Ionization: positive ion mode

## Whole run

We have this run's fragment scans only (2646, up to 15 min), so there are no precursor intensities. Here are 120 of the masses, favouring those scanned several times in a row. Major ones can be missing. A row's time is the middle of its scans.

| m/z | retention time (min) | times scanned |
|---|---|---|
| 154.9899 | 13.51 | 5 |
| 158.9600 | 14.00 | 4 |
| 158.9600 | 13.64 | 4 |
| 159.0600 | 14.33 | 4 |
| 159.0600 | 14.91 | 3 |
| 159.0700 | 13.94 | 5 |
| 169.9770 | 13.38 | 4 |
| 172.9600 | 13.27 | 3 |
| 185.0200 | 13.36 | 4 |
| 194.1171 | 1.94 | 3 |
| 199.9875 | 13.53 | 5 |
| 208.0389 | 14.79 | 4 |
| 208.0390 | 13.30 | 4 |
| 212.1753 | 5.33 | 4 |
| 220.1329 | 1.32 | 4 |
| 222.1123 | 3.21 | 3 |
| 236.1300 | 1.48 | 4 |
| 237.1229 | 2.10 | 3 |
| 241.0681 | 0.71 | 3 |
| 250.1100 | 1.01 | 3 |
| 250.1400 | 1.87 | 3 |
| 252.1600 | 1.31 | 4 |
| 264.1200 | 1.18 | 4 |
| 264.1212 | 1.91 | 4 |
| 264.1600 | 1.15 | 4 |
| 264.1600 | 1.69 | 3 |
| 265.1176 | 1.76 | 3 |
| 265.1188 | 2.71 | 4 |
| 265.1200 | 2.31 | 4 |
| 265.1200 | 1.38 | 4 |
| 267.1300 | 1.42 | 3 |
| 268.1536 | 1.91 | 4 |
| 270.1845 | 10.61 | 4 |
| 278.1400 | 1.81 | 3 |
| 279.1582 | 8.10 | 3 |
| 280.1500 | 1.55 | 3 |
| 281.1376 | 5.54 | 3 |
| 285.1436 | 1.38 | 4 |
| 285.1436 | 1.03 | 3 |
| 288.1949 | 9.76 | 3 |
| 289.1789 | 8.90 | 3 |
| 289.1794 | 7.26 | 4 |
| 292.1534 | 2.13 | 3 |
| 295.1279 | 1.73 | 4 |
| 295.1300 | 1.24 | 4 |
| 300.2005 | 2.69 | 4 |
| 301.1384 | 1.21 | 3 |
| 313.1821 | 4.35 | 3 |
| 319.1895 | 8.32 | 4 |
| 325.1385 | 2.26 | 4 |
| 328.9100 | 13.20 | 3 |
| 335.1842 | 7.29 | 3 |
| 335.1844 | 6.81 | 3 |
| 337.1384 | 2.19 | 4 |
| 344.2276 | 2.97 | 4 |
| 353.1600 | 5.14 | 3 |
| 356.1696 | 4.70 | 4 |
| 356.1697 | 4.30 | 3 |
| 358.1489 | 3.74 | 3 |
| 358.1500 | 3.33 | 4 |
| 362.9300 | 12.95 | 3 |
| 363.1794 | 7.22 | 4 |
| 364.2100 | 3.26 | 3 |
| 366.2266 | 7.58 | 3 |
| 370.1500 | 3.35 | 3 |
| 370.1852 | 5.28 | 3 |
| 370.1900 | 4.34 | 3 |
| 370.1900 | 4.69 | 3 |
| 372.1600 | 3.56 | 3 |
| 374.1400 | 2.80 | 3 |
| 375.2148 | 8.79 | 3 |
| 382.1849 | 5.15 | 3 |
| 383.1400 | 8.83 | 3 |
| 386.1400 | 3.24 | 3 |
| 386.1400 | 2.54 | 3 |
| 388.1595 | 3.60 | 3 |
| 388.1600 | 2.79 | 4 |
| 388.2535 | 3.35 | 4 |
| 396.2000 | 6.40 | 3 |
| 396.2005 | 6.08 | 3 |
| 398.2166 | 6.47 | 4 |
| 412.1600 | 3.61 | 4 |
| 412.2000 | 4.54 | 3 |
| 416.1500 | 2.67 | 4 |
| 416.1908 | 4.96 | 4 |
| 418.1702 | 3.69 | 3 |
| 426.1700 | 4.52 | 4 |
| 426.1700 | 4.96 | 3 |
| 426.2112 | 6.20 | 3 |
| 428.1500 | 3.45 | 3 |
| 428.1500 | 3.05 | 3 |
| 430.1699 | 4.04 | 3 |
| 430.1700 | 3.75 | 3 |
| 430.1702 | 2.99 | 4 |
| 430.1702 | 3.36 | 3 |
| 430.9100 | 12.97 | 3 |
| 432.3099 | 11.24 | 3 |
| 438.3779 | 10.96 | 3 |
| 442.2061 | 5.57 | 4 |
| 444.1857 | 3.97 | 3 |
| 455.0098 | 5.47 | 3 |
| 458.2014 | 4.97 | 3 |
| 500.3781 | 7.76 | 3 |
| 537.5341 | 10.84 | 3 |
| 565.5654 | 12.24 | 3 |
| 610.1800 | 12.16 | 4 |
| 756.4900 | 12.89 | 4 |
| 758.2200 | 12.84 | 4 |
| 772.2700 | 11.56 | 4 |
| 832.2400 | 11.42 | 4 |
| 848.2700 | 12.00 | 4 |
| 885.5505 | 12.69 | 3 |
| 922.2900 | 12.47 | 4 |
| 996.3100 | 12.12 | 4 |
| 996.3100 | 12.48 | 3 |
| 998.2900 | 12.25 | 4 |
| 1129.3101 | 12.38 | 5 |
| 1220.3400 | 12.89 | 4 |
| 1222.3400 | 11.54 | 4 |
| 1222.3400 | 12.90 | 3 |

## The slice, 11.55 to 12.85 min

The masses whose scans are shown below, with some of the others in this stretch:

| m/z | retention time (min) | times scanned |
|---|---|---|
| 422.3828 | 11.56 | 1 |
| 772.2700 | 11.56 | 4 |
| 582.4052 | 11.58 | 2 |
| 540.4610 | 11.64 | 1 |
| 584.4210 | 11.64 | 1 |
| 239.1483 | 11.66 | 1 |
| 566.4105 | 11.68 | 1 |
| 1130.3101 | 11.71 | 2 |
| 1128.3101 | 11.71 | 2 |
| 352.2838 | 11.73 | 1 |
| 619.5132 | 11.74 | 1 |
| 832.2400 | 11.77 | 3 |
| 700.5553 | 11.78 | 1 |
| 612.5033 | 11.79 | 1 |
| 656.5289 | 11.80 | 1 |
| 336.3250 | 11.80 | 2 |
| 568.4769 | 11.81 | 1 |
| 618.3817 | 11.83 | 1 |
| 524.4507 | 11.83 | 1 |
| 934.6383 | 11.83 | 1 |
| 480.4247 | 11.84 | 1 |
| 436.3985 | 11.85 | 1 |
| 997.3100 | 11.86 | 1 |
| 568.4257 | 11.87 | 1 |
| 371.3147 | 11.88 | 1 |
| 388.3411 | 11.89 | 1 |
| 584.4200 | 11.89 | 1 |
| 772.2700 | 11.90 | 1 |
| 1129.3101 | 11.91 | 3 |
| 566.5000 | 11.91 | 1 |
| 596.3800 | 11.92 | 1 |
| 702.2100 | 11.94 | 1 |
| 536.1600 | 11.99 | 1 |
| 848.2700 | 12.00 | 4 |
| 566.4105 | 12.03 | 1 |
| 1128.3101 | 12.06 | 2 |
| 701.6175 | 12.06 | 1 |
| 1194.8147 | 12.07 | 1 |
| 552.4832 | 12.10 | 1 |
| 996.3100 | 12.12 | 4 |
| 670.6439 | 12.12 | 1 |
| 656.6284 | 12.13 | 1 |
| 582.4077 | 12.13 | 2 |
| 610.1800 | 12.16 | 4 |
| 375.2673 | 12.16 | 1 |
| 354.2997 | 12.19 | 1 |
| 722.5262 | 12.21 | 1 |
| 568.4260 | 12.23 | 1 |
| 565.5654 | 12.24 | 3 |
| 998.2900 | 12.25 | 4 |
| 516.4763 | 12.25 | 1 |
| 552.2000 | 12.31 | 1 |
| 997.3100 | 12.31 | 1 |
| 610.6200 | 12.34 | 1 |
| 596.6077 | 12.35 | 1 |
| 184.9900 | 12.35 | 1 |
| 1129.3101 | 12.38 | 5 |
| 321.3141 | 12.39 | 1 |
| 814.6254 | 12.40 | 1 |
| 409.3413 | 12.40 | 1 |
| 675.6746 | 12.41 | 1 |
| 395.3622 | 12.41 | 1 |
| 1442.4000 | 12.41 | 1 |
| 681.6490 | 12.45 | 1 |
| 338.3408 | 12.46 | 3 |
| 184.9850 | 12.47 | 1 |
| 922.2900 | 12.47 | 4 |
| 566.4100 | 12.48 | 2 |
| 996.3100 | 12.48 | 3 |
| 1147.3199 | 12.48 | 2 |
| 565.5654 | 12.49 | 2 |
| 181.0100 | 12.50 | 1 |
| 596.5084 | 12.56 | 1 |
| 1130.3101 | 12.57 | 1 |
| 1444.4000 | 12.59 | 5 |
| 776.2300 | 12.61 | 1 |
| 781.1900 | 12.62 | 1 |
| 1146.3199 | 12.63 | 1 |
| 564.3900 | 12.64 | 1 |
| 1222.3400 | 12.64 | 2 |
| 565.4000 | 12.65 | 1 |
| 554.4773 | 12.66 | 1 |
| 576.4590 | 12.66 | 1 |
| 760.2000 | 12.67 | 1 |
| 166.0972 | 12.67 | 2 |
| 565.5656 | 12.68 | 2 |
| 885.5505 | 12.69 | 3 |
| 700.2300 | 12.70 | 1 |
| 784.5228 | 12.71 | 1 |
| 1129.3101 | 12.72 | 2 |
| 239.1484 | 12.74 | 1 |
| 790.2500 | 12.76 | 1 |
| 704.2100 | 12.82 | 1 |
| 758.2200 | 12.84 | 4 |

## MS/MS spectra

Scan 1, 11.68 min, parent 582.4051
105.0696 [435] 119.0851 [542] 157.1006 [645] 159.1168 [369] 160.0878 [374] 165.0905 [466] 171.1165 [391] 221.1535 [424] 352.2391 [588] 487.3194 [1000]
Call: Fragments with one fitting formula: 171.1165 C13H15+, 159.1168 C12H15+, 157.1006 C12H13+, 119.0851 C9H11+, 105.0696 C8H9+.

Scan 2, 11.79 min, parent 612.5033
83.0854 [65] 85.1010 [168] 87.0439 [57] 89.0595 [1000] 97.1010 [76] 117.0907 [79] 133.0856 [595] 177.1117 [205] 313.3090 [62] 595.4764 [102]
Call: Tentatively CCCCCCCCCCCCCCCCOCCOCCOCCOCCOCCOCCOCCOCCO or a related isomer (C32H66O9, [M+NH4]+). Class: Organooxygen compounds.

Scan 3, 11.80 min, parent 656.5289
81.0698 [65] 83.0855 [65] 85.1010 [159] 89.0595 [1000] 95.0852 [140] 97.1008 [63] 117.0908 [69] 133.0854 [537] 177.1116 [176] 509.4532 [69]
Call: Tentatively CCCCCCCCCCCCCCCCOCCOCCOCCOCCOCCOCCOCCOCCOCCO or a related isomer (C34H70O10, [M+NH4]+). Class: Organooxygen compounds.

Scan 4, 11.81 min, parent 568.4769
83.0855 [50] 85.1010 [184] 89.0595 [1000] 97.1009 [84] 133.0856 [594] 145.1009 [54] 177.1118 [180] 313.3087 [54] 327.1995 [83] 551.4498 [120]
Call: Tentatively CCCCCCCCCCCCCCCCOCCOCCOCCOCCOCCOCCOCCO or a related isomer (C30H62O8, [M+NH4]+). Class: Organooxygen compounds.

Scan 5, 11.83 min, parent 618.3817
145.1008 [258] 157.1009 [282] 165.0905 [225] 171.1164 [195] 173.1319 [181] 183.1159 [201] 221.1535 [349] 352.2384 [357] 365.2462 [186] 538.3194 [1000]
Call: Fragments with one fitting formula: 173.1319 C13H17+, 171.1164 C13H15+, 157.1009 C12H13+.

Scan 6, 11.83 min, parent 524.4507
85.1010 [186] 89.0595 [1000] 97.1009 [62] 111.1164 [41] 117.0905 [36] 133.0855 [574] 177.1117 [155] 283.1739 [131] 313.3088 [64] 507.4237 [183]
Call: Tentatively CCCCCCCCCCCCCCCCOCCOCCOCCOCCOCCOCCO or a related isomer (C28H58O7, [M+NH4]+). Class: Organooxygen compounds.

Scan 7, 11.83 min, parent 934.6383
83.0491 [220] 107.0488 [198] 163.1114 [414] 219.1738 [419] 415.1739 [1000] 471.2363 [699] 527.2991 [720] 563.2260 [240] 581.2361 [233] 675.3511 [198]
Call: Likely CC(C)(C)c1cc(CCC(=O)OCC(CO)(COC(=O)CCc2cc(C(C)(C)C)c(O)c(C(C)(C)C)c2)COC(=O)CCc2cc(C(C)(C)C)c(O)c(C(C)(C)C)c2)cc(C(C)(C)C)c1O (C56H84O10, [M+NH4]+).
Chance of each structure for C56H84O10 [M+NH4]+: 0.75 CC(C)(C)c1cc(CCC(=O)OCC(CO)(COC(=O)CCc2cc(C(C)(C)C)c(O)c(C(C)(C)C)c2)COC(=O)CCc2cc(C(C)(C)C)c(O)c(C(C)(C)C)c2)cc(C(C)(C)C)c1O; 0.25 not listed

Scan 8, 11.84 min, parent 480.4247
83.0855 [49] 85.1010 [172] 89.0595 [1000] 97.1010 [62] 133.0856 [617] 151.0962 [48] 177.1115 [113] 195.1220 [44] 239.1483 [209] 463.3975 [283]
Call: Assigned product ions: 463.3975 C26H55O6+, 239.1483 C10H23O6+. Tentatively 2-[2-[2-[2-(2-hexadecoxyethoxy)ethoxy]ethoxy]ethoxy]ethanol, CCCCCCCCCCCCCCCCOCCOCCOCCOCCOCCO or a related isomer (C26H54O6, [M+NH4]+). Class: Organooxygen compounds.

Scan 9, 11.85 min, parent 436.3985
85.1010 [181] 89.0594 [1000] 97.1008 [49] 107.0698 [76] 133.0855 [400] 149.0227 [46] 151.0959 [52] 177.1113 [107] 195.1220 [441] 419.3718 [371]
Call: Assigned product ions: 419.3718 C24H51O5+, 195.1220 C8H19O5+, 107.0698 C4H11O3+, 85.1010 C6H13+. Likely 2-[2-[2-(2-hexadecoxyethoxy)ethoxy]ethoxy]ethanol, CCCCCCCCCCCCCCCCOCCOCCOCCOCCO or a close isomer (C24H50O5, [M+NH4]+). Class: Organooxygen compounds.

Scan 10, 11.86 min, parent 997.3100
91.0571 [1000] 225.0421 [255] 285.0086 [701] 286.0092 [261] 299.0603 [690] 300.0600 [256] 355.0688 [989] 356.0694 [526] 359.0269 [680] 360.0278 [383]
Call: Reads as siloxane background ion.

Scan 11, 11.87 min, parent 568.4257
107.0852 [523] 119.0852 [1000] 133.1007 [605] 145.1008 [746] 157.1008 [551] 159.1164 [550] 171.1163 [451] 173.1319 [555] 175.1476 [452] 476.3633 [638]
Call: Candidate ion formulas, none certain: C36H59NO2P+ 0.10. Fragments with one fitting formula: 173.1319 C13H17+, 159.1164 C12H15+, 157.1008 C12H13+, 119.0852 C9H11+, 107.0852 C8H11+.

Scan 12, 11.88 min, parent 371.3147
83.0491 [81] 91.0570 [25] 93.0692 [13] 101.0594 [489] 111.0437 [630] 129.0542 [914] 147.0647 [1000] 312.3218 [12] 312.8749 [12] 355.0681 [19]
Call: Likely Di(2-ethylhexyl) adipate, CCCCC(CC)COC(=O)CCCCC(=O)OCC(CC)CCCC (C22H42O4, [M+H]+). Class: Fatty Acyls.
Chance of each structure for C22H42O4 [M+H]+: 0.75 Di(2-ethylhexyl) adipate, CCCCC(CC)COC(=O)CCCCC(=O)OCC(CC)CCCC; 0.07 Dioctyl adipate, CCCCCCCCOC(=O)CCCCC(=O)OCCCCCCCC; 0.18 not listed

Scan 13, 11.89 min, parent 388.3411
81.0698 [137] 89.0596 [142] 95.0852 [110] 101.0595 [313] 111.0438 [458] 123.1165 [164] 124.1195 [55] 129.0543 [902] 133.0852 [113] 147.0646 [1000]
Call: Appears at about the same time as scan 12, and together they fit one molecule, C22H42O4, as [M+H]+ there and [M+NH4]+ here. Assigned ions: 147.0646 C6H11O4+, 129.0543 C6H9O3+, 111.0438 C6H7O2+. Likely Di(2-ethylhexyl) adipate, CCCCC(CC)COC(=O)CCCCC(=O)OCC(CC)CCCC (C22H42O4, [M+NH4]+). Class: Fatty Acyls.
Chance of each structure for C22H42O4 [M+NH4]+: 0.89 Di(2-ethylhexyl) adipate, CCCCC(CC)COC(=O)CCCCC(=O)OCC(CC)CCCC; 0.11 not listed

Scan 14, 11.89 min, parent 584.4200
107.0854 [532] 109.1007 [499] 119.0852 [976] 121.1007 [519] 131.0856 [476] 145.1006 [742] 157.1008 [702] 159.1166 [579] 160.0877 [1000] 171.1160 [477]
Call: Candidate ion formulas, none certain: C38H54N3O2+ 0.34. Fragments with one fitting formula: 159.1166 C12H15+, 157.1008 C12H13+, 119.0852 C9H11+, 109.1007 C8H13+, 107.0854 C8H11+.

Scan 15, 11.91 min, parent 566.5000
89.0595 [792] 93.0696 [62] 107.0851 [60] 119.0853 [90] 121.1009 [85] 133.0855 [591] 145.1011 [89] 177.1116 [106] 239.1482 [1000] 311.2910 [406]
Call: Fragments with one fitting formula: 119.0853 C9H11+, 107.0851 C8H11+, 93.0696 C7H9+, 89.0595 C4H9O2+. Commonly read as 89.0595 (polyethylene glycol unit), though other structures fit.

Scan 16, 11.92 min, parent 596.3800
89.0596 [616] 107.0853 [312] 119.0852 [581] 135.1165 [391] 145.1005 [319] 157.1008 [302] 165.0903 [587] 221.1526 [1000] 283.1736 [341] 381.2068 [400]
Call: Fragments with one fitting formula: 157.1008 C12H13+, 135.1165 C10H15+, 119.0852 C9H11+, 107.0853 C8H11+, 89.0596 C4H9O2+. Commonly read as 89.0596 (polyethylene glycol unit), though other structures fit.

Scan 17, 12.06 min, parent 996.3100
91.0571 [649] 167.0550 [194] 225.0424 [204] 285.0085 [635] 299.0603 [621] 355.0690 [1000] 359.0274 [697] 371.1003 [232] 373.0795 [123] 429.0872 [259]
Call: Reads as siloxane background ion.

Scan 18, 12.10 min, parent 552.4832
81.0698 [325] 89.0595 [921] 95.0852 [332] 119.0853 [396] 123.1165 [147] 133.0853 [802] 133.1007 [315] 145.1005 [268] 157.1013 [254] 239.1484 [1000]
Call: Ion formula probably C30H66NO7+. This spectrum alone may not be enough to confirm it.
Chance of each structure for C30H62O7 [M+NH4]+: 0.27 CCCCCCCCCCCCOCC(C)OCC(C)OCC(C)OCC(C)OCC(C)OCC(C)O; 0.73 not listed

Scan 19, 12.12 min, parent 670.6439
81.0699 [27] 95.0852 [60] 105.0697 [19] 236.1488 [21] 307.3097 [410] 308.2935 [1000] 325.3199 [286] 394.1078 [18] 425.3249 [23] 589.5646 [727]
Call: Candidate ion formulas, none certain: C40H84N3O4+ 0.13. Fragments with one fitting formula: 95.0852 C7H11+.

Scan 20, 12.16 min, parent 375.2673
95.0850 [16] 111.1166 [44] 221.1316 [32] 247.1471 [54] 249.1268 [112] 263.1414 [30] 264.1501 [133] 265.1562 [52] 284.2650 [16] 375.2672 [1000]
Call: Peaks explained: 263.1414 C19H19O+, 249.1268 C18H17O+, 247.1471 C19H19+, 221.1316 C17H17+, 111.1166 C8H15+, 95.0850 C7H11+. Ion formula probably C27H35O+.

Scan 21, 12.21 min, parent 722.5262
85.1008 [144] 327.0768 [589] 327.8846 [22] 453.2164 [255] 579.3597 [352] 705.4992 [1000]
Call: Ion formula probably C45H73NO4P+.
Chance of each structure for C45H69O4P [M+NH4]+: 0.20 tris(4-nonylphenyl) phosphate, CCCCCCCCCc1ccc(OP(=O)(Oc2ccc(CCCCCCCCC)cc2)Oc2ccc(CCCCCCCCC)cc2)cc1; 0.05 tris(2-nonylphenyl) phosphate, CCCCCCCCCc1ccccc1OP(=O)(Oc1ccccc1CCCCCCCCC)Oc1ccccc1CCCCCCCCC; 0.03 (3-nonylphenyl) bis(4-nonylphenyl) phosphate, CCCCCCCCCc1ccc(OP(=O)(Oc2ccc(CCCCCCCCC)cc2)Oc2cccc(CCCCCCCCC)c2)cc1; 0.03 CC(C)CCCCCCc1ccc(OP(=O)(Oc2ccc(CCCCCCC(C)C)cc2)Oc2ccc(CCCCCCC(C)C)cc2)cc1 (in silico); 0.69 not listed

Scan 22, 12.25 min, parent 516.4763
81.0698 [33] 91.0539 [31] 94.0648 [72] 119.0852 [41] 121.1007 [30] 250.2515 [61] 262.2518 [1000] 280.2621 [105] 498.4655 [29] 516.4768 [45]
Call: Fragment formulas: 280.2621 C18H34NO+, 262.2518 C18H32N+, 250.2515 C17H32N+, 119.0852 C9H11+, 94.0648 C6H8N+. Tentatively the lipid Cer 34:3;O2 (C34H63NO3, [M+H-H2O]+).

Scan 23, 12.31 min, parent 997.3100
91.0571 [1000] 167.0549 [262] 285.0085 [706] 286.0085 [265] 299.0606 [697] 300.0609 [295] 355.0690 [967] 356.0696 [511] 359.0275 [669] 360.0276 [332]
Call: Reads as siloxane background ion.

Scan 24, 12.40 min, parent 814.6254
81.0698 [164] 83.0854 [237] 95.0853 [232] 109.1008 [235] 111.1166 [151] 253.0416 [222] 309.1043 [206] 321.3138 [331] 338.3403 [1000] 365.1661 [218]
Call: Fragments with one fitting formula: 111.1166 C8H15+, 109.1008 C8H13+, 95.0853 C7H11+, 83.0854 C6H11+, 81.0698 C6H9+.

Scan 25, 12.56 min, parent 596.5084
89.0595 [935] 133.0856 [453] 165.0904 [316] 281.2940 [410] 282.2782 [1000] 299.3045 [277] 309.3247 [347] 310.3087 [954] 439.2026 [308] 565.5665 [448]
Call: The ion is C32H70NO8+. A better scan would help confirm this.

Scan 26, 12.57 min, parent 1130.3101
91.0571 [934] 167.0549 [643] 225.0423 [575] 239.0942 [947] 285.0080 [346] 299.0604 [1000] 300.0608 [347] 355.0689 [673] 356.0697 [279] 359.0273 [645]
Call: Reads as siloxane background ion.

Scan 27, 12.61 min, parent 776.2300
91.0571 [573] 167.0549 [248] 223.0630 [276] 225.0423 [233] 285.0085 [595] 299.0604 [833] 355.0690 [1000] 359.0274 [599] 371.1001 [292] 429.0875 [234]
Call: Reads as siloxane background ion.

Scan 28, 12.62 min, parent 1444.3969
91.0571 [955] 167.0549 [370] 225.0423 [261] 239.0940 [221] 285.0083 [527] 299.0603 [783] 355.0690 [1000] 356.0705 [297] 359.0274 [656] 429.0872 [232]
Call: Reads as siloxane background ion.

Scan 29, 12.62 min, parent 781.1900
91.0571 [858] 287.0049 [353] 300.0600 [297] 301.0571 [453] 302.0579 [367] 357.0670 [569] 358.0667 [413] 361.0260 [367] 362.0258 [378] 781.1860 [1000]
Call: Unknown.

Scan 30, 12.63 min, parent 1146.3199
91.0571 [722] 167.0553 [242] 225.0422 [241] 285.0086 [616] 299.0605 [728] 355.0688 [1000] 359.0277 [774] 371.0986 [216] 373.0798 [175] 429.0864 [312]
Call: Reads as siloxane background ion.

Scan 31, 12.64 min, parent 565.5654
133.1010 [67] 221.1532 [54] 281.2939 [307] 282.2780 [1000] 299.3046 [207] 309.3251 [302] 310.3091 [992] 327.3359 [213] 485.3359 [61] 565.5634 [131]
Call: Likely N-[2-(hexadecanoylamino)ethyl]octadecanamide, CCCCCCCCCCCCCCCCCC(=O)NCCNC(=O)CCCCCCCCCCCCCCC or a close isomer (C36H72N2O2, [M+H]+).

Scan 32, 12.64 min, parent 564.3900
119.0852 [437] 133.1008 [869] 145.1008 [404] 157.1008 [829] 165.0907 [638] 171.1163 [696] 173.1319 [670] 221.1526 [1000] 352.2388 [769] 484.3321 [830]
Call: Fragments with one fitting formula: 173.1319 C13H17+, 171.1163 C13H15+, 165.0907 C10H13O2+, 157.1008 C12H13+, 119.0852 C9H11+.

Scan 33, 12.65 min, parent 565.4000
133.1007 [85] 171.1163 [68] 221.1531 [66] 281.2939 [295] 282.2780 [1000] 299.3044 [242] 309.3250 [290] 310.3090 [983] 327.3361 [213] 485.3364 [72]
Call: Candidate ion formulas, none certain: C35H53N2O4+ 0.10. Fragments with one fitting formula: 171.1163 C13H15+.

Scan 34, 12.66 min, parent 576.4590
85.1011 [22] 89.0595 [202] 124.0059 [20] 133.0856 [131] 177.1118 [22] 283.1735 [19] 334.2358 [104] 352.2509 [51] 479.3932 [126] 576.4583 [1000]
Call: Ion formula probably C33H63NNaO5+. Another ion of the same compound would help confirm this.

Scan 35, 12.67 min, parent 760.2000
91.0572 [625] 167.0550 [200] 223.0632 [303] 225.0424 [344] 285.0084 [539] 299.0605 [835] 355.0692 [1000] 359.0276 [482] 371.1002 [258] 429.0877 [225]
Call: Reads as siloxane background ion.

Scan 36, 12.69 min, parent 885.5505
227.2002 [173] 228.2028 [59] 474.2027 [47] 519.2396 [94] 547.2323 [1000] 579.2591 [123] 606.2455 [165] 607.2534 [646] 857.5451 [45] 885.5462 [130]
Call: Assigned ions: 607.2534 C35H35N4O6+, 547.2323 C33H31N4O4+, 227.2002 C14H27O2+. Tentatively Pheophytin-b, C=Cc1c(C)c2cc3nc(c4c5[nH]c(cc6nc(cc1[nH]2)C(C=O)=C6CC)c(C)c5C(=O)C4C(=O)OC)C(CCC(=O)OCC=C(C)CCCC(C)CCCC(C)CCCC(C)C)C3C or a related isomer (C55H72N4O6, [M+H]+). Class: Tetrapyrroles and derivatives.

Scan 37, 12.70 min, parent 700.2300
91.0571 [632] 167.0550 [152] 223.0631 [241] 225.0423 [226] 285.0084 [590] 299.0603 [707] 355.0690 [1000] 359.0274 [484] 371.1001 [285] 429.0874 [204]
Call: Reads as siloxane background ion.

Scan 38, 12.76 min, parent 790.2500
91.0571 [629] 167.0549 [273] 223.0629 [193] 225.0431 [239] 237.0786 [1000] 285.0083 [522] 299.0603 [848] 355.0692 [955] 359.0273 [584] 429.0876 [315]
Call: Reads as siloxane background ion.

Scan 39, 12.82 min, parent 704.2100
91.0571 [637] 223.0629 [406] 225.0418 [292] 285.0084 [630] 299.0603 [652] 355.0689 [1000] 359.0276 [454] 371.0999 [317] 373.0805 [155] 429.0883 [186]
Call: Reads as siloxane background ion.

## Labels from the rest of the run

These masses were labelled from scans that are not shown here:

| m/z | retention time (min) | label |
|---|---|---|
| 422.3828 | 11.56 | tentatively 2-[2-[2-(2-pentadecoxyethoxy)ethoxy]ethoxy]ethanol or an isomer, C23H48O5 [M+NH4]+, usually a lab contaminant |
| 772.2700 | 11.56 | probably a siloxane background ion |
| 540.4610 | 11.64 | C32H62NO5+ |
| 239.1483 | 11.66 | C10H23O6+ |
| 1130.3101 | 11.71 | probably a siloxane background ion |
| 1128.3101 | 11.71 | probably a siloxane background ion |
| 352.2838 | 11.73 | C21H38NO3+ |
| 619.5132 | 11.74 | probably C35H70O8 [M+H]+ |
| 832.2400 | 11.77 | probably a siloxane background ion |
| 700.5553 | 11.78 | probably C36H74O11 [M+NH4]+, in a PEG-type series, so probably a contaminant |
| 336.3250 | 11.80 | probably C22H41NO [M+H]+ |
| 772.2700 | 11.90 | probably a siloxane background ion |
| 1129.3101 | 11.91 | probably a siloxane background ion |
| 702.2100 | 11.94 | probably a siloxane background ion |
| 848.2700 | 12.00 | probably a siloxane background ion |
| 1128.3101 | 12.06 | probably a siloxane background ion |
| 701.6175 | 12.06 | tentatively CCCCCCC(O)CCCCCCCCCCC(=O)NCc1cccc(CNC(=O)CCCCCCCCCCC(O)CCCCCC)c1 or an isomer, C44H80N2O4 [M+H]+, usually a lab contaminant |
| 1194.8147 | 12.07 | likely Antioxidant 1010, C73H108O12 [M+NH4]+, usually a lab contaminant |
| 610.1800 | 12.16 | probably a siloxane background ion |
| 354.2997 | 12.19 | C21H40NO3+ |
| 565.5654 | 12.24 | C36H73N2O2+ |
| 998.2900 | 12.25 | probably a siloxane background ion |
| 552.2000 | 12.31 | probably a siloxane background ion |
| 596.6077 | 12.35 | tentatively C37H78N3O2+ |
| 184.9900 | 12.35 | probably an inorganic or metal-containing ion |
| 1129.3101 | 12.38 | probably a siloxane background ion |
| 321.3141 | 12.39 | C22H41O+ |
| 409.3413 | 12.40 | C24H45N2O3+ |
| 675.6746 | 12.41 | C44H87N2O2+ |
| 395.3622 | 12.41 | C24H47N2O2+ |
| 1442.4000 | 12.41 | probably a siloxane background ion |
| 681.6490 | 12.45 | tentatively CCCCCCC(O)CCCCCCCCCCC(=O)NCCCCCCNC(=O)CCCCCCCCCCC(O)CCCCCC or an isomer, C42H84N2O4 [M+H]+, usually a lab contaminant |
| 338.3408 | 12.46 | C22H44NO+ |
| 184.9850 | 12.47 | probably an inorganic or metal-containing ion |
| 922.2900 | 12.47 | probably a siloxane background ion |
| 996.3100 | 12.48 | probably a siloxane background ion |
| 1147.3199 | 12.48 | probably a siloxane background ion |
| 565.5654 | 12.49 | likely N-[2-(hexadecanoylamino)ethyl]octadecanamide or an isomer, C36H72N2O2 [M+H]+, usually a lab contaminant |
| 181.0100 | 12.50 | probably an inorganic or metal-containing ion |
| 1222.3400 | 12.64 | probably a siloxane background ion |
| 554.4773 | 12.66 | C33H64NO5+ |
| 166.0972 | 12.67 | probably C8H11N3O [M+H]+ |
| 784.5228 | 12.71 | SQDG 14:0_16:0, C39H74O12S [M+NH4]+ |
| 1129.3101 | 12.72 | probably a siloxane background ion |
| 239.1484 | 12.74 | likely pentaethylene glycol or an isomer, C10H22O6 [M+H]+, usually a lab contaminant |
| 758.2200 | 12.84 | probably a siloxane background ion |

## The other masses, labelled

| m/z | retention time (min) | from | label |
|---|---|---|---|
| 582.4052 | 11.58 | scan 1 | not assigned |
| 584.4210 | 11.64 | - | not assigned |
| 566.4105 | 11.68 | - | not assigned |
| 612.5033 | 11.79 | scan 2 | tentatively CCCCCCCCCCCCCCCCOCCOCCOCCOCCOCCOCCOCCOCCO or an isomer, C32H66O9 [M+NH4]+, usually a lab contaminant |
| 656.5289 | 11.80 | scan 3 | tentatively CCCCCCCCCCCCCCCCOCCOCCOCCOCCOCCOCCOCCOCCOCCO or an isomer, C34H70O10 [M+NH4]+, usually a lab contaminant |
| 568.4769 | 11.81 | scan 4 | tentatively CCCCCCCCCCCCCCCCOCCOCCOCCOCCOCCOCCOCCO or an isomer, C30H62O8 [M+NH4]+, usually a lab contaminant |
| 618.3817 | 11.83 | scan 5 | not assigned |
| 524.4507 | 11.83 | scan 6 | tentatively CCCCCCCCCCCCCCCCOCCOCCOCCOCCOCCOCCO or an isomer, C28H58O7 [M+NH4]+, usually a lab contaminant |
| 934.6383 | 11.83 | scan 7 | likely CC(C)(C)c1cc(CCC(=O)OCC(CO)(COC(=O)CCc2cc(C(C)(C)C)c(O)c(C(C)(C)C)c2)COC(=O)CCc2cc(C(C)(C)C)c(O)c(C(C)(C)C)c2)cc(C(C)(C)C)c1O, C56H84O10 [M+NH4]+, usually a lab contaminant |
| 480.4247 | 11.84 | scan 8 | tentatively 2-[2-[2-[2-(2-hexadecoxyethoxy)ethoxy]ethoxy]ethoxy]ethanol or an isomer, C26H54O6 [M+NH4]+, usually a lab contaminant |
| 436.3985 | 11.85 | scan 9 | likely 2-[2-[2-(2-hexadecoxyethoxy)ethoxy]ethoxy]ethanol or an isomer, C24H50O5 [M+NH4]+, usually a lab contaminant |
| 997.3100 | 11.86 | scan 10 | probably a siloxane background ion |
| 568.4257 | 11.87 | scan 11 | not assigned |
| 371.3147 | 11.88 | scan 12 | likely Di(2-ethylhexyl) adipate, C22H42O4 [M+H]+, usually a lab contaminant |
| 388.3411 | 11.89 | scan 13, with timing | probably [M+NH4]+ of the molecule that gives 371.3147 (likely Di(2-ethylhexyl) adipate), usually a lab contaminant |
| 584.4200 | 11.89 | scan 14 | not assigned |
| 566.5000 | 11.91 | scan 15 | not assigned |
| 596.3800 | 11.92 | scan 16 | not assigned |
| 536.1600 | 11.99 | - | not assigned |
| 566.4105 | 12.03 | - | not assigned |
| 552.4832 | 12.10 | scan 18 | tentatively C30H66NO7+ |
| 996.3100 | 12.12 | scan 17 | probably a siloxane background ion |
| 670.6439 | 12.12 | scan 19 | not assigned |
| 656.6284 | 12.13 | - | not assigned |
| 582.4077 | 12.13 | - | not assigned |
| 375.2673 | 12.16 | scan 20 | tentatively C27H35O+ |
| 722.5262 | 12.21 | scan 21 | tentatively C45H73NO4P+ |
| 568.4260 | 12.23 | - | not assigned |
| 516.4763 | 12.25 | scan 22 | tentatively Cer 34:3;O2, C34H63NO3 [M+H-H2O]+ |
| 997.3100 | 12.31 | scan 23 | probably a siloxane background ion |
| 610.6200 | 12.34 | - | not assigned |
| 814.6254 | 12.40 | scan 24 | not assigned |
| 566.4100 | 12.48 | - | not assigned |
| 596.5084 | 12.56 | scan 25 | probably C32H70NO8+ |
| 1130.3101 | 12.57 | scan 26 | probably a siloxane background ion |
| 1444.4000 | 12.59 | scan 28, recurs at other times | probably a siloxane background ion (perhaps background, or a peak's tail) |
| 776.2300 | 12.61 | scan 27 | probably a siloxane background ion |
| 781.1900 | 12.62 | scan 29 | not assigned |
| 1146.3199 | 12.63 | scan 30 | probably a siloxane background ion |
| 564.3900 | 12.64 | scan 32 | not assigned |
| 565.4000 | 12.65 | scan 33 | not assigned |
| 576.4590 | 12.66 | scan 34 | tentatively C33H63NNaO5+ |
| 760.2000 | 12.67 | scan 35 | probably a siloxane background ion |
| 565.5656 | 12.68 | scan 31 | likely N-[2-(hexadecanoylamino)ethyl]octadecanamide or an isomer, C36H72N2O2 [M+H]+, usually a lab contaminant |
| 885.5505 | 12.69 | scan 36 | tentatively Pheophytin-b or an isomer, C55H72N4O6 [M+H]+ |
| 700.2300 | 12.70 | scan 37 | probably a siloxane background ion |
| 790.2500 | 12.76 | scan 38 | probably a siloxane background ion |
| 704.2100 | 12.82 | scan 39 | probably a siloxane background ion |

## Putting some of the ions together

- At 11.88 min, 2 masses probably come from one molecule, likely Di(2-ethylhexyl) adipate (C22H42O4), usually a lab contaminant: 371.3147 [M+H]+ and 388.3411 [M+NH4]+.